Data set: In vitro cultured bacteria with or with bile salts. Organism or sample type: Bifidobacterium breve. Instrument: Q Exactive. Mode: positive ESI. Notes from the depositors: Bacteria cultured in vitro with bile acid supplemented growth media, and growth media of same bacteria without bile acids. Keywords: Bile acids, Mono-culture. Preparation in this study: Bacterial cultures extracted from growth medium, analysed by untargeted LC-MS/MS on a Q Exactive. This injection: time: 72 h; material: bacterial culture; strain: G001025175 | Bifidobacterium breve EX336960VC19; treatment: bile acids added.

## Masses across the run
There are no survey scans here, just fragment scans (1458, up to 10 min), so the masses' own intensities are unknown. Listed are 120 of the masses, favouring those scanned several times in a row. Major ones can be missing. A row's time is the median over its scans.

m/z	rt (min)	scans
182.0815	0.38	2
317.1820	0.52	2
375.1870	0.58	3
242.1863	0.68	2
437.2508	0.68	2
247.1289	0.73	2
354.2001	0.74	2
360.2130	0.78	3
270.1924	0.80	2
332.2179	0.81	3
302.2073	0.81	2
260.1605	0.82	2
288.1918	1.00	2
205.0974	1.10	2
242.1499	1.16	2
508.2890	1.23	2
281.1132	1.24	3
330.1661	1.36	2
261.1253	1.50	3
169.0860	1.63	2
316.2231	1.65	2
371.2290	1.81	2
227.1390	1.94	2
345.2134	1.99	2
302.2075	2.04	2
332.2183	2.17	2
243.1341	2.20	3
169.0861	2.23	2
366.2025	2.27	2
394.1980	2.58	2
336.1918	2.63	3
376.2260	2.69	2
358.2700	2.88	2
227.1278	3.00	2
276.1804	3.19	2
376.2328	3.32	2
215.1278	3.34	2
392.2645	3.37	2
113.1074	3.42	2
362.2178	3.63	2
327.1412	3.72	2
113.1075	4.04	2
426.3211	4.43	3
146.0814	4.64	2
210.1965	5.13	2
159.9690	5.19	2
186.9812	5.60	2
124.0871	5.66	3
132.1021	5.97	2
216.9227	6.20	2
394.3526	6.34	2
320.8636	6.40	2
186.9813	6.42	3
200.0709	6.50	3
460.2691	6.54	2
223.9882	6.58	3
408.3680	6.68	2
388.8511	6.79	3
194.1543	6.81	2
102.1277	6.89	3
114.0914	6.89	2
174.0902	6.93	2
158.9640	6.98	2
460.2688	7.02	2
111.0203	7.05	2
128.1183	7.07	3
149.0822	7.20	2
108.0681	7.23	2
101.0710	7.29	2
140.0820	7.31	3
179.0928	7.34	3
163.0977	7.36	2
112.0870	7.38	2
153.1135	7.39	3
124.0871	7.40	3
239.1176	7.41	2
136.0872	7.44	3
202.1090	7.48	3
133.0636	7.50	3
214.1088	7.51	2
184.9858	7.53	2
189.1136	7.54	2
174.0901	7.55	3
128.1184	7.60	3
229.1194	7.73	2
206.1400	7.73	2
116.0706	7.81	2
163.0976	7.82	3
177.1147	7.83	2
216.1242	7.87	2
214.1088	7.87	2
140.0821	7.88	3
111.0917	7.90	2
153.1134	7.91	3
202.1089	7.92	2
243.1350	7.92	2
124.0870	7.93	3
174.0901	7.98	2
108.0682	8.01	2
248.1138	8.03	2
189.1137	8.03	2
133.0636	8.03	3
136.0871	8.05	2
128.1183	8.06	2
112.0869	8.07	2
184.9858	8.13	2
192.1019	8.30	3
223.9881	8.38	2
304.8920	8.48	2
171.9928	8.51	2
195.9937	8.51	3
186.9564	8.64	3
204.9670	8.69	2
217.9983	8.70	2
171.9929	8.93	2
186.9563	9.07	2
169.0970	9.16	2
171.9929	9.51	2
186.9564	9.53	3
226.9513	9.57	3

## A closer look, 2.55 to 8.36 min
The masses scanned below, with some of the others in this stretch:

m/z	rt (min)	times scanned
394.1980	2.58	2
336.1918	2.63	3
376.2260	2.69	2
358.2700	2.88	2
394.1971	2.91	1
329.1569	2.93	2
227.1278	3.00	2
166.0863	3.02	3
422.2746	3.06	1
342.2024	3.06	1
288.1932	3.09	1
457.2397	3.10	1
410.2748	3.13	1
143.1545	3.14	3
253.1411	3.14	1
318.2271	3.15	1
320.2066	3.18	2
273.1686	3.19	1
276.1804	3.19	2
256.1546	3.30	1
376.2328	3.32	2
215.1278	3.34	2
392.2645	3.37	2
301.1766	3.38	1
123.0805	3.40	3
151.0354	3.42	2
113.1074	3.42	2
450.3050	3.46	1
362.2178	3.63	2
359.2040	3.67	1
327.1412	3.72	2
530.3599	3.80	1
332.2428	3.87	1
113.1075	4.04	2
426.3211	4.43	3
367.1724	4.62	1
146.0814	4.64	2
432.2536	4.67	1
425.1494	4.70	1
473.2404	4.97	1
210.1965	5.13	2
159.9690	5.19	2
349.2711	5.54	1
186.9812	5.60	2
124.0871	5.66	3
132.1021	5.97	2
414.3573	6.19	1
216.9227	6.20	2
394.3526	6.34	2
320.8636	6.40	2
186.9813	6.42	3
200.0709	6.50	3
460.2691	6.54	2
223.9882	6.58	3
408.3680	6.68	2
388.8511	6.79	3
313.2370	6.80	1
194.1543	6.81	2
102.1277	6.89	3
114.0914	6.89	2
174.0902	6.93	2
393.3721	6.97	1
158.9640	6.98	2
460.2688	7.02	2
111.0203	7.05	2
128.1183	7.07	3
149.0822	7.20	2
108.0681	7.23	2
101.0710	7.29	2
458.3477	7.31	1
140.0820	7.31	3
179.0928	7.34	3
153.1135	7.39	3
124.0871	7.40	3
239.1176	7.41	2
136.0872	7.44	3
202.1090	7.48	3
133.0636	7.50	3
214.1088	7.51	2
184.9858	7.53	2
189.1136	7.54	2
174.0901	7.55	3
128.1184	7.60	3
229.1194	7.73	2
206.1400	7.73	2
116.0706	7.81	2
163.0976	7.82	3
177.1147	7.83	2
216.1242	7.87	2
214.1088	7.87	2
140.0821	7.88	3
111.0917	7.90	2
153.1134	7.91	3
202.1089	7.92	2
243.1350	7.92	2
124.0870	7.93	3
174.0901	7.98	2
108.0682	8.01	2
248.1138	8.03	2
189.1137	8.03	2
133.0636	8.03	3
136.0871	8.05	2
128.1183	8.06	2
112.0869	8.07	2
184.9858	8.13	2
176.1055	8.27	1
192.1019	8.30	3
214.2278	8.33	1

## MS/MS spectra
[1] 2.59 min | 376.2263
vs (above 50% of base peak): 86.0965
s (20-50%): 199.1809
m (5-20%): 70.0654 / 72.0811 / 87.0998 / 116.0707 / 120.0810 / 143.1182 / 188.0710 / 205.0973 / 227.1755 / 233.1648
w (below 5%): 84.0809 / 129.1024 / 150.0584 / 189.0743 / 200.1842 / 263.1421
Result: Tentatively Leu-Ile-Met, CCC(C)C(NC(=O)C(N)CC(C)C)C(=O)NC(CCSC)C(=O)O or a related isomer (C17H33N3O4S, [M+H]+).
Peak formulas, by exact mass:
70.0654 = C4H8N+
72.0811 = C4H10N+
84.0809 = C5H10N+
86.0965 = C5H12N+
116.0707 = C5H10NO2+
120.0810 = C8H10N+
143.1182 = C7H15N2O+
150.0584 = C5H12NO2S+
188.0710 = C11H10NO2+
199.1809 = C11H23N2O+
205.0973 = C11H13N2O2+
227.1755 = C12H23N2O2+
233.1648 = C14H21N2O+

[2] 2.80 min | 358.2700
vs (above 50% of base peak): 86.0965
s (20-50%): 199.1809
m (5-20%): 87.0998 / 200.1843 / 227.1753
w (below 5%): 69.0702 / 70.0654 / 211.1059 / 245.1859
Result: C18H36N3O4+; most likely C18H35N3O4 as [M+H]+. No structure assigned.
Peak formulas, by exact mass:
86.0965 = C5H12N+
199.1809 = C11H23N2O+
227.1753 = C12H23N2O2+
245.1859 = C12H25N2O3+
Chance of each structure for C18H35N3O4 [M+H]+:
Leu-leu-leu, CC(C)CC(N)C(=O)NC(CC(C)C)C(=O)NC(CC(C)C)C(=O)O 15%
Ile-Ile-Ile, CCC(C)C(N)C(=O)NC(C(=O)NC(C(=O)O)C(C)CC)C(C)CC 4%
not listed 81%

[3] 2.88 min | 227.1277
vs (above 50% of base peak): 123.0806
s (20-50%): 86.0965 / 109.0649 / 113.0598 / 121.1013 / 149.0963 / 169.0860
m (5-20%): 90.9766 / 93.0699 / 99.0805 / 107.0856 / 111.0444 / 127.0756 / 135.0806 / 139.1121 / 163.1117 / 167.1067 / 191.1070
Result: Precursor loses 2 H2O to 191.1070, C2H4O2 to 167.1067, CH2O2 + H2O to 163.1117. Fragments with one fitting formula: 163.1117 C11H15O+, 149.0963 C10H13O+, 139.1121 C9H15O+, 135.0806 C9H11O+, 127.0756 C7H11O2+, 123.0806 C8H11O+, 121.1013 C9H13+, 113.0598 C6H9O2+, 111.0444 C6H7O2+, 109.0649 C7H9O+, 107.0856 C8H11+, 99.0805 C6H11O+, 93.0699 C7H9+, 86.0965 C5H12N+. Commonly read as 86.0965 (leucine or isoleucine immonium), though other structures fit. No formula scored well. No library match.

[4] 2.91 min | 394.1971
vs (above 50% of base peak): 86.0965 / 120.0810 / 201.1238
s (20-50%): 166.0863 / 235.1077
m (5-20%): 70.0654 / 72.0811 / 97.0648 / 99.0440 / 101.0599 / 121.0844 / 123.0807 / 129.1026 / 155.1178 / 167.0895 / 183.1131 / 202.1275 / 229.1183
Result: C19H28N3O6+; most likely C19H27N3O6 as [M+H]+. No structure assigned. Likely class: Polypeptides. This scan alone may not settle the call.
Peak formulas, by exact mass:
70.0654 = C4H8N+
72.0811 = C4H10N+
86.0965 = C5H12N+
97.0648 = C6H9O+
99.0440 = C5H7O2+
101.0599 = C5H9O2+
120.0810 = C8H10N+
123.0807 = C8H11O+
129.1026 = C6H13N2O+
155.1178 = C8H15N2O+
166.0863 = C9H12NO2+
183.1131 = C9H15N2O2+
201.1238 = C9H17N2O3+
229.1183 = C10H17N2O4+
235.1077 = C12H15N2O3+
Chance of each structure for C19H27N3O6 [M+H]+:
Asp-Phe-Ile, CCC(C)C(NC(=O)C(Cc1ccccc1)NC(=O)C(N)CC(=O)O)C(=O)O 14%
Asp-Ile-Phe, CCC(C)C(NC(=O)C(N)CC(=O)O)C(=O)NC(Cc1ccccc1)C(=O)O 4%
not listed 82%

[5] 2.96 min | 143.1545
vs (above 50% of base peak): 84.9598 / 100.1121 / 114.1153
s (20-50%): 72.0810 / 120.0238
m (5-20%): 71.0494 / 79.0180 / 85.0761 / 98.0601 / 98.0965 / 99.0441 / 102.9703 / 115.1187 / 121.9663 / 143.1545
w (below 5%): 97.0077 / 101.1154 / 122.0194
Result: C8H19N2+; most likely C8H18N2 as [M+H]+. No structure assigned.
Peak formulas, by exact mass:
72.0810 = C4H10N+ loss of C4H9N
85.0761 = C4H9N2+ loss of C4H10
98.0965 = C6H12N+ loss of C2H7N
100.1121 = C6H14N+ loss of C2H5N
143.1545 = C8H19N2+ precursor

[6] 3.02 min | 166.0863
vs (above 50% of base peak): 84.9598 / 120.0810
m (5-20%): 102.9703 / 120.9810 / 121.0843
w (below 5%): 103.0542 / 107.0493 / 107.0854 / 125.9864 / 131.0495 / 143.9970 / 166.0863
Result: [M+H]+ of C9H11NO2; best candidate, uncertain: Phenylalanine, NC(Cc1ccccc1)C(=O)O. Some main peaks are unassigned, so the spectrum may be mixed.

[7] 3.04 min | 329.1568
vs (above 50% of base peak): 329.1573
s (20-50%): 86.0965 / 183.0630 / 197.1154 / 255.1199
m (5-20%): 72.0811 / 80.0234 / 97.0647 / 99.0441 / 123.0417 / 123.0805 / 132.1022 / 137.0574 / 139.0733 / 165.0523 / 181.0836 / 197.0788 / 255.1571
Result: Precursor loses C2H2O3 to 255.1571, C5H8O4 to 197.1154. Fragments with one fitting formula: 132.1022 C6H14NO2+, 123.0805 C8H11O+, 99.0441 C5H7O2+, 97.0647 C6H9O+, 86.0965 C5H12N+, 72.0811 C4H10N+. Commonly read as 86.0965 (leucine or isoleucine immonium), though other structures fit. No formula scored well. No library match.

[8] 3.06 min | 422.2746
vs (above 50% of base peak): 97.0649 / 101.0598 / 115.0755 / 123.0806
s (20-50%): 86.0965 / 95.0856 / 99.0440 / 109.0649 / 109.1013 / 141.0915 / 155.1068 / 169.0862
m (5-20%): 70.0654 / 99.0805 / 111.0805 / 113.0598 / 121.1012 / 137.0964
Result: Best ion formula, uncertain: C20H40NO8+.
Peak formulas, by exact mass:
95.0856 = C7H11+
97.0649 = C6H9O+
99.0440 = C5H7O2+
99.0805 = C6H11O+
101.0598 = C5H9O2+
109.0649 = C7H9O+
109.1013 = C8H13+
111.0805 = C7H11O+
113.0598 = C6H9O2+
115.0755 = C6H11O2+
121.1012 = C9H13+
123.0806 = C8H11O+
137.0964 = C9H13O+
141.0915 = C8H13O2+
155.1068 = C9H15O2+
169.0862 = C9H13O3+

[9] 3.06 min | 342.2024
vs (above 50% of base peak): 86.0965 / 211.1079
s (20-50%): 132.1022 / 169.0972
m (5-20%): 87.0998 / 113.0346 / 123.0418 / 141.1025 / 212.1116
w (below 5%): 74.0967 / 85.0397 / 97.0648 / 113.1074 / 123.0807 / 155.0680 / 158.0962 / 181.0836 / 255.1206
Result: Best ion formula, uncertain: C16H28N3O5+.
Peak formulas, by exact mass:
85.0397 = C3H5N2O+
86.0965 = C5H12N+
97.0648 = C6H9O+
113.0346 = C4H5N2O2+
123.0807 = C8H11O+
132.1022 = C6H14NO2+
141.1025 = C7H13N2O+
169.0972 = C8H13N2O2+
211.1079 = C10H15N2O3+

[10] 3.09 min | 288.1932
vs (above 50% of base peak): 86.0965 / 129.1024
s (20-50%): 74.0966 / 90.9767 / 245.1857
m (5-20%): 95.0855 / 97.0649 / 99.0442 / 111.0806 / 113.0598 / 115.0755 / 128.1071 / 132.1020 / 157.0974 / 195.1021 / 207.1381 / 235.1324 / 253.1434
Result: Best ion formula, uncertain: C13H26N3O4+. This scan alone may not settle the call.
Peak formulas, by exact mass:
74.0966 = C4H12N+
86.0965 = C5H12N+
95.0855 = C7H11+
97.0649 = C6H9O+
99.0442 = C5H7O2+
111.0806 = C7H11O+
113.0598 = C6H9O2+
115.0755 = C6H11O2+
128.1071 = C7H14NO+
129.1024 = C6H13N2O+
132.1020 = C6H14NO2+
157.0974 = C7H13N2O2+
195.1021 = C11H15O3+
245.1857 = C12H25N2O3+ loss of HNCO

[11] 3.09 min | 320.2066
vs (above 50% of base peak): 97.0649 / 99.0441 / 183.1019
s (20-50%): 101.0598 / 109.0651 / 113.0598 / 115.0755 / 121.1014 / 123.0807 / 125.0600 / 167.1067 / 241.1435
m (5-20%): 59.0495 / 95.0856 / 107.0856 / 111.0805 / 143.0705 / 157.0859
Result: C15H30NO6+; most likely C15H26O6 as [M+NH4]+. No structure assigned.
Peak formulas, by exact mass:
59.0495 = C3H7O+
95.0856 = C7H11+
97.0649 = C6H9O+
99.0441 = C5H7O2+
101.0598 = C5H9O2+
107.0856 = C8H11+
109.0651 = C7H9O+
111.0805 = C7H11O+
113.0598 = C6H9O2+
115.0755 = C6H11O2+
121.1014 = C9H13+
123.0807 = C8H11O+
125.0600 = C7H9O2+
143.0705 = C7H11O3+
157.0859 = C8H13O3+
167.1067 = C10H15O2+
241.1435 = C13H21O4+

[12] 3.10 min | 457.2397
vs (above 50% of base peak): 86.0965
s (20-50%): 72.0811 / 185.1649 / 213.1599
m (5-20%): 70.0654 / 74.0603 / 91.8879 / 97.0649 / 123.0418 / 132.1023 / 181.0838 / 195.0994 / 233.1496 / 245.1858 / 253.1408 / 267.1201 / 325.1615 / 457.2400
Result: Best ion formula, uncertain: C19H33N6O7+. This spectrum alone may not be enough to confirm it.
Peak formulas, by exact mass:
70.0654 = C4H8N+
72.0811 = C4H10N+
74.0603 = C3H8NO+
86.0965 = C5H12N+
97.0649 = C6H9O+
132.1023 = C6H14NO2+
181.0838 = C6H9N6O+
185.1649 = C10H21N2O+
195.0994 = C7H11N6O+
213.1599 = C11H21N2O2+
233.1496 = C10H21N2O4+
245.1858 = C12H25N2O3+
325.1615 = C13H21N6O4+
457.2400 = C19H33N6O7+ precursor

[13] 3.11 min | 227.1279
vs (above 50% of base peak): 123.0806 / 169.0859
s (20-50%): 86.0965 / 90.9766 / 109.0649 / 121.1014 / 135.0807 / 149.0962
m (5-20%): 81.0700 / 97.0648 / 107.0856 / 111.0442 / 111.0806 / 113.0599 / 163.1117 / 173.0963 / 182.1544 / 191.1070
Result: Precursor loses 2 H2O to 191.1070, CH2O2 + H2O to 163.1117, C6H10O4 to 81.0700. Fragments with one fitting formula: 163.1117 C11H15O+, 149.0962 C10H13O+, 135.0807 C9H11O+, 123.0806 C8H11O+, 121.1014 C9H13+, 113.0599 C6H9O2+, 111.0806 C7H11O+, 111.0442 C6H7O2+, 109.0649 C7H9O+, 107.0856 C8H11+, 97.0648 C6H9O+, 86.0965 C5H12N+, 81.0700 C6H9+. Commonly read as 86.0965 (leucine or isoleucine immonium), though other structures fit. No formula scored well. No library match.

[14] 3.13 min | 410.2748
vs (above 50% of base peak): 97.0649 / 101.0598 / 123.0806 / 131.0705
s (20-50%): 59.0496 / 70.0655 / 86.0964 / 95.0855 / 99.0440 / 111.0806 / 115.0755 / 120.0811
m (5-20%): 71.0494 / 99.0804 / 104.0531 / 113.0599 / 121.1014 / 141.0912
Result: Best ion formula, uncertain: C19H40NO8+.
Peak formulas, by exact mass:
59.0496 = C3H7O+
71.0494 = C4H7O+
95.0855 = C7H11+
97.0649 = C6H9O+
99.0440 = C5H7O2+
99.0804 = C6H11O+
101.0598 = C5H9O2+
111.0806 = C7H11O+
113.0599 = C6H9O2+
115.0755 = C6H11O2+
121.1014 = C9H13+
123.0806 = C8H11O+
131.0705 = C6H11O3+
141.0912 = C8H13O2+

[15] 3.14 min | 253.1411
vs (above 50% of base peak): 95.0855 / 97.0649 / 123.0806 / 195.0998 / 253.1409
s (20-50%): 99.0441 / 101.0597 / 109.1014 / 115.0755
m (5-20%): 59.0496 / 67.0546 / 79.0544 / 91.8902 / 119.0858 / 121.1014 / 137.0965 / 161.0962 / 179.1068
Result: Best ion formula, uncertain: C12H22NaO4+.
Peak formulas, by exact mass:
59.0496 = C3H7O+
67.0546 = C5H7+
79.0544 = C6H7+
95.0855 = C7H11+
97.0649 = C6H9O+
99.0441 = C5H7O2+
101.0597 = C5H9O2+
109.1014 = C8H13+
115.0755 = C6H11O2+
119.0858 = C9H11+
121.1014 = C9H13+
123.0806 = C8H11O+
137.0965 = C9H13O+
161.0962 = C11H13O+
179.1068 = C11H15O2+
195.0998 = C9H16NaO3+ loss of C3H6O
253.1409 = C12H22NaO4+ precursor

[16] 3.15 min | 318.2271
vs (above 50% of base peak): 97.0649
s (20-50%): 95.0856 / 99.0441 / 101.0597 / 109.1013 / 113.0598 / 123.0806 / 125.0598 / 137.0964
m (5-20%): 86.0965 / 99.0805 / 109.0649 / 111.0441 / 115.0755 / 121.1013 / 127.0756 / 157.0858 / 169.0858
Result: C16H32NO5+; most likely C16H28O5 as [M+NH4]+. No structure assigned.
Peak formulas, by exact mass:
95.0856 = C7H11+
97.0649 = C6H9O+
99.0441 = C5H7O2+
99.0805 = C6H11O+
101.0597 = C5H9O2+
109.0649 = C7H9O+
109.1013 = C8H13+
111.0441 = C6H7O2+
113.0598 = C6H9O2+
115.0755 = C6H11O2+
121.1013 = C9H13+
123.0806 = C8H11O+
125.0598 = C7H9O2+
127.0756 = C7H11O2+
137.0964 = C9H13O+
157.0858 = C8H13O3+
169.0858 = C9H13O3+

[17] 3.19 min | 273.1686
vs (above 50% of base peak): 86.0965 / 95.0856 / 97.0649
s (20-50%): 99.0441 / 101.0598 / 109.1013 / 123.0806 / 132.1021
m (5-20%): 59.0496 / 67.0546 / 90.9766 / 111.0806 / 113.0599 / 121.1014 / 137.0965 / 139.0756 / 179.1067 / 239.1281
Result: Fragments with one fitting formula: 137.0965 C9H13O+, 123.0806 C8H11O+, 121.1014 C9H13+, 113.0599 C6H9O2+, 111.0806 C7H11O+, 109.1013 C8H13+, 101.0598 C5H9O2+, 99.0441 C5H7O2+, 97.0649 C6H9O+, 95.0856 C7H11+, 86.0965 C5H12N+, 67.0546 C5H7+, 59.0496 C3H7O+. Commonly read as 86.0965 (leucine or isoleucine immonium), though other structures fit. No formula scored well. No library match.

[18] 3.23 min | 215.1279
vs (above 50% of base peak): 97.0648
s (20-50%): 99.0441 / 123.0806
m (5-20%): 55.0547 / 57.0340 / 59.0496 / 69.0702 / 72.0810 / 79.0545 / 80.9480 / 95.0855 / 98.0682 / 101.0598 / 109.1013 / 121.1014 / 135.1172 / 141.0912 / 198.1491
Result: C11H19O4+; most likely C11H18O4 as [M+H]+. No structure assigned.
Peak formulas, by exact mass:
55.0547 = C4H7+
57.0340 = C3H5O+
59.0496 = C3H7O+
69.0702 = C5H9+
79.0545 = C6H7+
95.0855 = C7H11+
97.0648 = C6H9O+
99.0441 = C5H7O2+
101.0598 = C5H9O2+
109.1013 = C8H13+
121.1014 = C9H13+ loss of C2H6O4
123.0806 = C8H11O+ loss of C3H8O3
135.1172 = C10H15+ loss of CH4O4
141.0912 = C8H13O2+ loss of C3H6O2

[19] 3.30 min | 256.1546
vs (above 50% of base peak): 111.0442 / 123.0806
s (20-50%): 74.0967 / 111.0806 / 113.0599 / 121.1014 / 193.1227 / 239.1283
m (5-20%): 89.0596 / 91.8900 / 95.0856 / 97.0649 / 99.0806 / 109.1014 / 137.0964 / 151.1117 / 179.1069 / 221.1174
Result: Best ion formula, uncertain: C13H22NO4+. This scan alone may not settle the call.
Peak formulas, by exact mass:
89.0596 = C4H9O2+
95.0856 = C7H11+
97.0649 = C6H9O+
99.0806 = C6H11O+
109.1014 = C8H13+
111.0442 = C6H7O2+
111.0806 = C7H11O+
113.0599 = C6H9O2+
121.1014 = C9H13+
123.0806 = C8H11O+
137.0964 = C9H13O+
151.1117 = C10H15O+
179.1069 = C11H15O2+ loss of C2H7NO2
193.1227 = C12H17O2+ loss of CH5NO2
221.1174 = C13H17O3+ loss of H2O + NH3
239.1283 = C13H19O4+ loss of NH3

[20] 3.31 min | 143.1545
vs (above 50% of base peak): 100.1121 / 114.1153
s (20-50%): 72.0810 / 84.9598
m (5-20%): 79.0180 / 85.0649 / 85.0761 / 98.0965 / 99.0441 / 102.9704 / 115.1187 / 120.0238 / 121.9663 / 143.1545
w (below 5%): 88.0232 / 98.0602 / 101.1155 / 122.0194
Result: C8H19N2+; most likely C8H18N2 as [M+H]+. No structure assigned.
Peak formulas, by exact mass:
72.0810 = C4H10N+ loss of C4H9N
85.0761 = C4H9N2+ loss of C4H10
98.0965 = C6H12N+ loss of C2H7N
100.1121 = C6H14N+ loss of C2H5N
143.1545 = C8H19N2+ precursor

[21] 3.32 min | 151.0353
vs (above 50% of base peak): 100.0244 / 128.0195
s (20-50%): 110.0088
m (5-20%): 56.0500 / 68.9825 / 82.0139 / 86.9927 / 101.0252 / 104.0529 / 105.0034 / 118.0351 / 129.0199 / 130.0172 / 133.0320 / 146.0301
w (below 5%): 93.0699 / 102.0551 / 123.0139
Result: Reads as magnesium adduct ion (MgC5H7N2O2+).

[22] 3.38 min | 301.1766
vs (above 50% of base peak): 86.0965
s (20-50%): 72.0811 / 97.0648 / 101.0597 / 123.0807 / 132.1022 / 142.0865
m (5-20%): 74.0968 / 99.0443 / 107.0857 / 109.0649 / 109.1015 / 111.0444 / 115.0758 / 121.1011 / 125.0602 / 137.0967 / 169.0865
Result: C14H25N2O5+; most likely C14H24N2O5 as [M+H]+. No structure assigned. This scan alone may not settle the call.
Peak formulas, by exact mass:
72.0811 = C4H10N+
74.0968 = C4H12N+
86.0965 = C5H12N+
97.0648 = C6H9O+
99.0443 = C5H7O2+
101.0597 = C5H9O2+
107.0857 = C8H11+
109.0649 = C7H9O+
109.1015 = C8H13+
111.0444 = C6H7O2+
115.0758 = C6H11O2+
121.1011 = C9H13+
123.0807 = C8H11O+
125.0602 = C7H9O2+
132.1022 = C6H14NO2+
137.0967 = C9H13O+
142.0865 = C7H12NO2+
169.0865 = C9H13O3+

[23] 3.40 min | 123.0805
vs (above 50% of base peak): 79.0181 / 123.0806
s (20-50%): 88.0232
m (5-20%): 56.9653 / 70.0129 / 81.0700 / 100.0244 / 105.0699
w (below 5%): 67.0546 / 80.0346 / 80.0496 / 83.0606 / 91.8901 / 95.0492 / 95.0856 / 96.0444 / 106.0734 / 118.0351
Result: C8H11O+; most likely C8H10O as [M+H]+. No structure assigned.

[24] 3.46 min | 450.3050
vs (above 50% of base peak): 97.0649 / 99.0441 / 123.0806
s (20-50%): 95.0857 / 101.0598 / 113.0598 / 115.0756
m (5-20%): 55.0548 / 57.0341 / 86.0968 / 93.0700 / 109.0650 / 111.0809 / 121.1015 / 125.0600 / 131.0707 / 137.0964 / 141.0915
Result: Fragments with one fitting formula: 141.0915 C8H13O2+, 137.0964 C9H13O+, 131.0707 C6H11O3+, 125.0600 C7H9O2+, 123.0806 C8H11O+, 121.1015 C9H13+, 115.0756 C6H11O2+, 113.0598 C6H9O2+, 111.0809 C7H11O+, 109.0650 C7H9O+, 101.0598 C5H9O2+, 99.0441 C5H7O2+, 97.0649 C6H9O+, 95.0857 C7H11+, 93.0700 C7H9+, 86.0968 C5H12N+, 57.0341 C3H5O+, 55.0548 C4H7+. Formula candidates: C22H44NO8+ 0.41. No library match.

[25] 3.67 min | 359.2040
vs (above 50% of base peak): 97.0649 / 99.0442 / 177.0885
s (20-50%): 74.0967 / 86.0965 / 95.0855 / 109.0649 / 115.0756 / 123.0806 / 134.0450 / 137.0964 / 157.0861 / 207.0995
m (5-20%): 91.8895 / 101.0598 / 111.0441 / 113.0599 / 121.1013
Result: Fragments with one fitting formula: 157.0861 C8H13O3+, 137.0964 C9H13O+, 123.0806 C8H11O+, 121.1013 C9H13+, 115.0756 C6H11O2+, 113.0599 C6H9O2+, 111.0441 C6H7O2+, 109.0649 C7H9O+, 101.0598 C5H9O2+, 99.0442 C5H7O2+, 97.0649 C6H9O+, 95.0855 C7H11+, 86.0965 C5H12N+, 74.0967 C4H12N+. Commonly read as 86.0965 (leucine or isoleucine immonium), though other structures fit. No formula scored well. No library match.

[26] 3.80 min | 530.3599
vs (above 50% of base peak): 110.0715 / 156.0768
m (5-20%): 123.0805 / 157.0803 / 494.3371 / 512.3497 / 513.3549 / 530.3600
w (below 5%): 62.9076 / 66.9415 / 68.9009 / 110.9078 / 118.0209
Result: [M+H]+ of C30H47N3O5; probably His-CDCA, CC(CCC(=O)NC(Cc1cnc[nH]1)C(=O)O)C1CCC2C3C(O)CC4CC(O)CCC4(C)C3CCC12C or a near isomer. Likely class: Steroids and steroid derivatives.
Peak formulas, by exact mass:
110.0715 = C5H8N3+
123.0805 = C8H11O+
156.0768 = C6H10N3O2+
494.3371 = C30H44N3O3+ loss of 2 H2O
512.3497 = C30H46N3O4+ loss of H2O
530.3600 = C30H48N3O5+ precursor

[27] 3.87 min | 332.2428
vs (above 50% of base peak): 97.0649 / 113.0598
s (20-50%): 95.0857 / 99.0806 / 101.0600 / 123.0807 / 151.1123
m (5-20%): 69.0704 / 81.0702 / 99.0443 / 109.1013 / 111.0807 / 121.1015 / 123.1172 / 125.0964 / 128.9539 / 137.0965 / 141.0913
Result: Formula candidates: C17H34NO5+ 0.84. Assuming C17H34NO5+: assigned product ions: 151.1123 C10H15O+, 141.0913 C8H13O2+, 137.0965 C9H13O+, 125.0964 C8H13O+, 123.1172 C9H15+, 123.0807 C8H11O+, 121.1015 C9H13+, 113.0598 C6H9O2+, 111.0807 C7H11O+, 109.1013 C8H13+, 101.0600 C5H9O2+, 99.0806 C6H11O+, 99.0443 C5H7O2+, 97.0649 C6H9O+, 95.0857 C7H11+, 81.0702 C6H9+, 69.0704 C5H9+. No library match.

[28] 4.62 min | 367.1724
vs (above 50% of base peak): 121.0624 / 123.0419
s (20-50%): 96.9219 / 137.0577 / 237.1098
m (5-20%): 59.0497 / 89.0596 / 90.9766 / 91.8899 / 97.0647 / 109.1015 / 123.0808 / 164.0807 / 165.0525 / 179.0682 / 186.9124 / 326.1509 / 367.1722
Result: C17H28NaO7+; most likely C17H28O7 as [M+Na]+. No structure assigned.
Peak formulas, by exact mass:
59.0497 = C3H7O+
89.0596 = C4H9O2+
97.0647 = C6H9O+
109.1015 = C8H13+
121.0624 = C6H10NaO+
123.0419 = C5H8NaO2+
123.0808 = C8H11O+
137.0577 = C6H10NaO2+
165.0525 = C7H10NaO3+
179.0682 = C8H12NaO3+
237.1098 = C11H18NaO4+
367.1722 = C17H28NaO7+ precursor

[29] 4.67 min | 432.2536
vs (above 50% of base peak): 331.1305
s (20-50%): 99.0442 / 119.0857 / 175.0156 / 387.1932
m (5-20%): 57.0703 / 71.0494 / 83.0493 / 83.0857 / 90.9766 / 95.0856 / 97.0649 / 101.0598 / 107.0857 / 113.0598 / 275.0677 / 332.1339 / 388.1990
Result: Fragments with one fitting formula: 119.0857 C9H11+, 113.0598 C6H9O2+, 107.0857 C8H11+, 101.0598 C5H9O2+, 99.0442 C5H7O2+, 97.0649 C6H9O+, 95.0856 C7H11+, 83.0857 C6H11+, 83.0493 C5H7O+, 71.0494 C4H7O+, 57.0703 C4H9+. No formula scored well. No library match.

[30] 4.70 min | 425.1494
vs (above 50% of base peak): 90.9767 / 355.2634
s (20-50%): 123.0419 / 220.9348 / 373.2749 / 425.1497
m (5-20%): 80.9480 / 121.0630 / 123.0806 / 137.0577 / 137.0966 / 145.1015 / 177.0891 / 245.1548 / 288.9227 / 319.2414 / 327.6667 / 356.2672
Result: Fragments with one fitting formula: 145.1015 C11H13+, 137.0966 C9H13O+, 123.0806 C8H11O+. No formula scored well. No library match.

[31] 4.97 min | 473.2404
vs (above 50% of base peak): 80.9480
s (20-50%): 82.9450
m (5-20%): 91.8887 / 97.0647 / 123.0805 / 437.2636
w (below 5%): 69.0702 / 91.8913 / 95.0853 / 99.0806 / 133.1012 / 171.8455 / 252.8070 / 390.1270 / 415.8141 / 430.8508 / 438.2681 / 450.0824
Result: Fragments with one fitting formula: 123.0805 C8H11O+, 97.0647 C6H9O+. No formula scored well. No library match.

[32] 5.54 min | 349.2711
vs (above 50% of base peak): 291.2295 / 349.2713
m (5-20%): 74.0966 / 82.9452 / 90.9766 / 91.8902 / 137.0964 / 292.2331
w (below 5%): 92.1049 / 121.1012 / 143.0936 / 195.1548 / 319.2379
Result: Fragments with one fitting formula: 137.0964 C9H13O+, 121.1012 C9H13+, 74.0966 C4H12N+. No formula scored well. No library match.

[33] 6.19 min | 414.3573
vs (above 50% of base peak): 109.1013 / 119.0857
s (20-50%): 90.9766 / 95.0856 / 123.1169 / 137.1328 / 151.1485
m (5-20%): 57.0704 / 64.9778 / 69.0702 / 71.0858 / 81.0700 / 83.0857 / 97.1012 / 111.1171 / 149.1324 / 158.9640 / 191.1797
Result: C24H48NO4+; most likely C24H44O4 as [M+NH4]+. No structure assigned.
Peak formulas, by exact mass:
57.0704 = C4H9+
69.0702 = C5H9+
71.0858 = C5H11+
81.0700 = C6H9+
83.0857 = C6H11+
95.0856 = C7H11+
97.1012 = C7H13+
109.1013 = C8H13+
111.1171 = C8H15+
119.0857 = C9H11+
123.1169 = C9H15+
137.1328 = C10H17+
149.1324 = C11H17+
151.1485 = C11H19+
191.1797 = C14H23+

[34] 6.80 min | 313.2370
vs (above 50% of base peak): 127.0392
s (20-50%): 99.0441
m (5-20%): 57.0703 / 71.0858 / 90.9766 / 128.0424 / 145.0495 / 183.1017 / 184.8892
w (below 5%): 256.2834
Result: C18H33O4+; most likely C18H32O4 as [M+H]+. No structure assigned. Likely class: Fatty Acyls.
Peak formulas, by exact mass:
57.0703 = C4H9+
71.0858 = C5H11+
99.0441 = C5H7O2+
127.0392 = C6H7O3+
145.0495 = C6H9O4+
183.1017 = C10H15O3+

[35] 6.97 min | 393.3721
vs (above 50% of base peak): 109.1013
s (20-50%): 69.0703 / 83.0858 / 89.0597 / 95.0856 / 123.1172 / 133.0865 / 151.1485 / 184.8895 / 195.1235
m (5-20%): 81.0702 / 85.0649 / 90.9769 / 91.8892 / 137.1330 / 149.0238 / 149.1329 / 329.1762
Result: Best ion formula, uncertain: C26H49O2+.
Peak formulas, by exact mass:
69.0703 = C5H9+
81.0702 = C6H9+
83.0858 = C6H11+
85.0649 = C5H9O+
95.0856 = C7H11+
109.1013 = C8H13+
123.1172 = C9H15+
137.1330 = C10H17+
149.1329 = C11H17+
151.1485 = C11H19+

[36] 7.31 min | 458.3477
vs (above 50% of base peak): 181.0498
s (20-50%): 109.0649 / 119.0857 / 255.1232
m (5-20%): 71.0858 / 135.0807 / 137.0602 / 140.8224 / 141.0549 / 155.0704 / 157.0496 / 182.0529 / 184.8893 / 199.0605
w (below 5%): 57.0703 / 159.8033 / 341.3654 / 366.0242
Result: The ion is C25H48NO6+.
Peak formulas, by exact mass:
57.0703 = C4H9+
71.0858 = C5H11+
109.0649 = C7H9O+
119.0857 = C9H11+
135.0807 = C9H11O+
137.0602 = C8H9O2+
141.0549 = C7H9O3+
155.0704 = C8H11O3+
157.0496 = C7H9O4+
181.0498 = C9H9O4+
199.0605 = C9H11O5+

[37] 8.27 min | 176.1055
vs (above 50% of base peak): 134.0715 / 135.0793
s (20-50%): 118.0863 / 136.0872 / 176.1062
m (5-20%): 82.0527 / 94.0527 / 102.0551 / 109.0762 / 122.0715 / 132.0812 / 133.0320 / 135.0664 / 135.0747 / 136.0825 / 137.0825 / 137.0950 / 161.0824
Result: Fragments with one fitting formula: 161.0824 C8H9N4+, 137.0825 C6H9N4+, 136.0872 C7H10N3+, 134.0715 C7H8N3+, 132.0812 C9H10N+, 122.0715 C6H8N3+, 109.0762 C6H9N2+. No formula scored well. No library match.

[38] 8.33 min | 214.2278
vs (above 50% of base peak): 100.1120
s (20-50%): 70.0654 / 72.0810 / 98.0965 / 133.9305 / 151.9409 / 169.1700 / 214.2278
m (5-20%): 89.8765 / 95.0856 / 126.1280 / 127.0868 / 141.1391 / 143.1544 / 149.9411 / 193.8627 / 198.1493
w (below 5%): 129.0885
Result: C12H28N3+; most likely C12H27N3 as [M+H]+. No structure assigned.
Peak formulas, by exact mass:
70.0654 = C4H8N+
72.0810 = C4H10N+
95.0856 = C7H11+
98.0965 = C6H12N+
100.1120 = C6H14N+
126.1280 = C8H16N+ loss of C4H12N2
141.1391 = C8H17N2+ loss of C4H11N
143.1544 = C8H19N2+ loss of C4H9N
169.1700 = C10H21N2+ loss of C2H7N
214.2278 = C12H28N3+ precursor

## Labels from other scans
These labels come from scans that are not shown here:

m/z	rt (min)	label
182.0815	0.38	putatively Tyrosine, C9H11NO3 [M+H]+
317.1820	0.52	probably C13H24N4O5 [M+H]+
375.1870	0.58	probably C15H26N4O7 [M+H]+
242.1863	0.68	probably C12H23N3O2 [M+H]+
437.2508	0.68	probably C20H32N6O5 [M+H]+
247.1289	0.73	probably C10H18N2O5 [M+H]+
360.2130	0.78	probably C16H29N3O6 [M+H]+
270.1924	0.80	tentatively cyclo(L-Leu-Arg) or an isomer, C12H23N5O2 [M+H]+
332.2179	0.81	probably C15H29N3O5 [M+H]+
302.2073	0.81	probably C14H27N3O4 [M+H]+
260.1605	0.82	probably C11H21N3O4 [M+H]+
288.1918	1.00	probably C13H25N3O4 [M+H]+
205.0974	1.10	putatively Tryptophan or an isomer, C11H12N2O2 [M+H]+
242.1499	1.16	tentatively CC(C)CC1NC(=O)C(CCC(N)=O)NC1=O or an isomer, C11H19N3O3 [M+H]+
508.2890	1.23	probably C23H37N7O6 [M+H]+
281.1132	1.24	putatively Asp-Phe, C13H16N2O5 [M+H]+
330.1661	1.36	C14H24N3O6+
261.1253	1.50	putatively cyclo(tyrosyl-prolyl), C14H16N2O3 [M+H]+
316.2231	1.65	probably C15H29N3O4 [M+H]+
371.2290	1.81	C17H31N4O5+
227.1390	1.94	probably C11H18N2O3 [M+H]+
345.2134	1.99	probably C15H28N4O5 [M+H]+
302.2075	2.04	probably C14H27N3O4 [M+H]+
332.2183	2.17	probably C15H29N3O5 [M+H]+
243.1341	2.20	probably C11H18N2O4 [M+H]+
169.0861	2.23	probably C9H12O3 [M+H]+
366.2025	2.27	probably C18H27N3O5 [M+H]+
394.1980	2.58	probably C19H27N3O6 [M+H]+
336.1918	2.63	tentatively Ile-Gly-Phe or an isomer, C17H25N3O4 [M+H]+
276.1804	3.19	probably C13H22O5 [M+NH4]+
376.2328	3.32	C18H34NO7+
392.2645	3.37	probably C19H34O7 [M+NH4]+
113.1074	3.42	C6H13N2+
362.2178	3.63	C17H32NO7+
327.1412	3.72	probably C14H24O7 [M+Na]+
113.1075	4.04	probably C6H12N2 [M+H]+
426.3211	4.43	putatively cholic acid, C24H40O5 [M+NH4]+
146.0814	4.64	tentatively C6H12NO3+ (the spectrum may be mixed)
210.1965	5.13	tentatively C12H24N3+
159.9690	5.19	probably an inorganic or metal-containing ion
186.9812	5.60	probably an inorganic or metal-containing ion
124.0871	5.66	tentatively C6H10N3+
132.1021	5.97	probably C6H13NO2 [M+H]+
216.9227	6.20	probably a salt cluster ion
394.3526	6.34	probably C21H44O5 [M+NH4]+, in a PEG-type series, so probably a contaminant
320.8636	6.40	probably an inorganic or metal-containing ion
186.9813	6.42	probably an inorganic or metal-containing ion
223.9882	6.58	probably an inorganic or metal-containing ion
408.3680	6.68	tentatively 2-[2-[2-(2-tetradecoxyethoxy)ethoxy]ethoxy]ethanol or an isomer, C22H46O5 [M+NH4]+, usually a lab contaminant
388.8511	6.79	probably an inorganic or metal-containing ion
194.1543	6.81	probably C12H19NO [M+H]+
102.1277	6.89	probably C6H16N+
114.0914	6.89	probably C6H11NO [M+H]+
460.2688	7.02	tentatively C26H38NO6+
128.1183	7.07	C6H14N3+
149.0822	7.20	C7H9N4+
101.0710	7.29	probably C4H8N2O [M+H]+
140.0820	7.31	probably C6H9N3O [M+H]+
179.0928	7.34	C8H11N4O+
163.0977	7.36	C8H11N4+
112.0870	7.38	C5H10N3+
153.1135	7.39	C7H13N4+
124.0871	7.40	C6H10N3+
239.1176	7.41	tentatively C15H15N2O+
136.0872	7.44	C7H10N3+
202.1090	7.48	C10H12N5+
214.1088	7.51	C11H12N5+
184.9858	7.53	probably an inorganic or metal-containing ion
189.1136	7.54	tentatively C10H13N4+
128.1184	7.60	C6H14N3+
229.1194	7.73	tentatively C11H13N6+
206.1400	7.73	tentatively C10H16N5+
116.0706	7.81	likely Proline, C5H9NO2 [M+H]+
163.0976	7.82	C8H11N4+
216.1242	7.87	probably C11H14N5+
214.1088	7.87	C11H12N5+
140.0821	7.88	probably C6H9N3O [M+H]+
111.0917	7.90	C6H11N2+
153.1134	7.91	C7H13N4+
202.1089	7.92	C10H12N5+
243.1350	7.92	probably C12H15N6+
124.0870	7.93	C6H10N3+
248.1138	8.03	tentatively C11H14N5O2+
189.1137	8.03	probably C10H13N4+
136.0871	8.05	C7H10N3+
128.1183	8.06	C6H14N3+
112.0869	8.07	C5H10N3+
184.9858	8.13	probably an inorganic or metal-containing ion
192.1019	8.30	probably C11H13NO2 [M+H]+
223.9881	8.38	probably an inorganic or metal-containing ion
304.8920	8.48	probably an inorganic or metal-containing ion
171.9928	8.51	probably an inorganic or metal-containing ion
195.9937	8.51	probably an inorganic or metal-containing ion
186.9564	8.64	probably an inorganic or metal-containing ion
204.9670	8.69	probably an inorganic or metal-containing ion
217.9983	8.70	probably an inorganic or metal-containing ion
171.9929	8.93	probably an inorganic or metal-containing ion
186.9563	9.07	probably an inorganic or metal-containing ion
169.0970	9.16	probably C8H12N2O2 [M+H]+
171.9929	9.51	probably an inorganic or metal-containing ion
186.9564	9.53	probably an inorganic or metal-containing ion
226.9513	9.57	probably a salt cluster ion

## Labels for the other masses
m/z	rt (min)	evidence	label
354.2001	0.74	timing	probably [M+Na]+ of the molecule that gives 332.2179 (C15H29N3O5)
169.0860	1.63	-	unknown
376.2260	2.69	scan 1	tentatively Leu-Ile-Met or an isomer, C17H33N3O4S [M+H]+
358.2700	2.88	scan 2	probably C18H35N3O4 [M+H]+
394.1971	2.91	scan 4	probably C19H27N3O6 [M+H]+
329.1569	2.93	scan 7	unknown
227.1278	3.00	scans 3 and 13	unknown
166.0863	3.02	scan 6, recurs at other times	tentatively Phenylalanine, C9H11NO2 [M+H]+ (the spectrum may be mixed) (perhaps background, or a peak's tail)
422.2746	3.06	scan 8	tentatively C20H40NO8+
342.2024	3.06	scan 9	tentatively C16H28N3O5+
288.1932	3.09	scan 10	tentatively C13H26N3O4+
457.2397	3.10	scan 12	tentatively C19H33N6O7+
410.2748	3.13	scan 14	tentatively C19H40NO8+
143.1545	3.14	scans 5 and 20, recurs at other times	probably C8H18N2 [M+H]+ (perhaps background, or a peak's tail)
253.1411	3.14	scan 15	tentatively C12H22NaO4+
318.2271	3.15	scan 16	probably C16H28O5 [M+NH4]+
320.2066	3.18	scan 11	probably C15H26O6 [M+NH4]+
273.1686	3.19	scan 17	unknown
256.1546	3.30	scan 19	tentatively C13H22NO4+
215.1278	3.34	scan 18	probably C11H18O4 [M+H]+
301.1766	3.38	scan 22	probably C14H24N2O5 [M+H]+
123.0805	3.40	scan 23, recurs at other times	probably C8H10O [M+H]+ (perhaps background, or a peak's tail)
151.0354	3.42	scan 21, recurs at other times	probably a magnesium adduct ion (perhaps background, or a peak's tail)
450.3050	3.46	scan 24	unknown
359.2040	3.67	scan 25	unknown
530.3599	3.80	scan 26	likely His-CDCA or an isomer, C30H47N3O5 [M+H]+
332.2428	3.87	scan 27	unknown
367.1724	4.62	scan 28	probably C17H28O7 [M+Na]+
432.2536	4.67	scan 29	unknown
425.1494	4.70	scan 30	unknown
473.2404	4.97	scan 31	unknown
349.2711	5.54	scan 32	unknown
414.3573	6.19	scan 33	probably C24H44O4 [M+NH4]+
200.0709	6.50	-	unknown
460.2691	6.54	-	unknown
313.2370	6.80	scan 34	probably C18H32O4 [M+H]+
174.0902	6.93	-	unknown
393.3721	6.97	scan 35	tentatively C26H49O2+
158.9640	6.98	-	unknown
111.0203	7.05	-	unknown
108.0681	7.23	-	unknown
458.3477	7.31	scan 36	C25H48NO6+
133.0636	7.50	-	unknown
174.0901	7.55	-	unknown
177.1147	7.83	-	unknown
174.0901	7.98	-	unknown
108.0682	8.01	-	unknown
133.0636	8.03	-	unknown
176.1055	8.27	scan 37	unknown
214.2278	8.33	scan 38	probably C12H27N3 [M+H]+

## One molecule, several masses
- At 0.81 min, 2 masses probably come from one molecule, C15H29N3O5: 332.2179 [M+H]+ and 354.2001 [M+Na]+.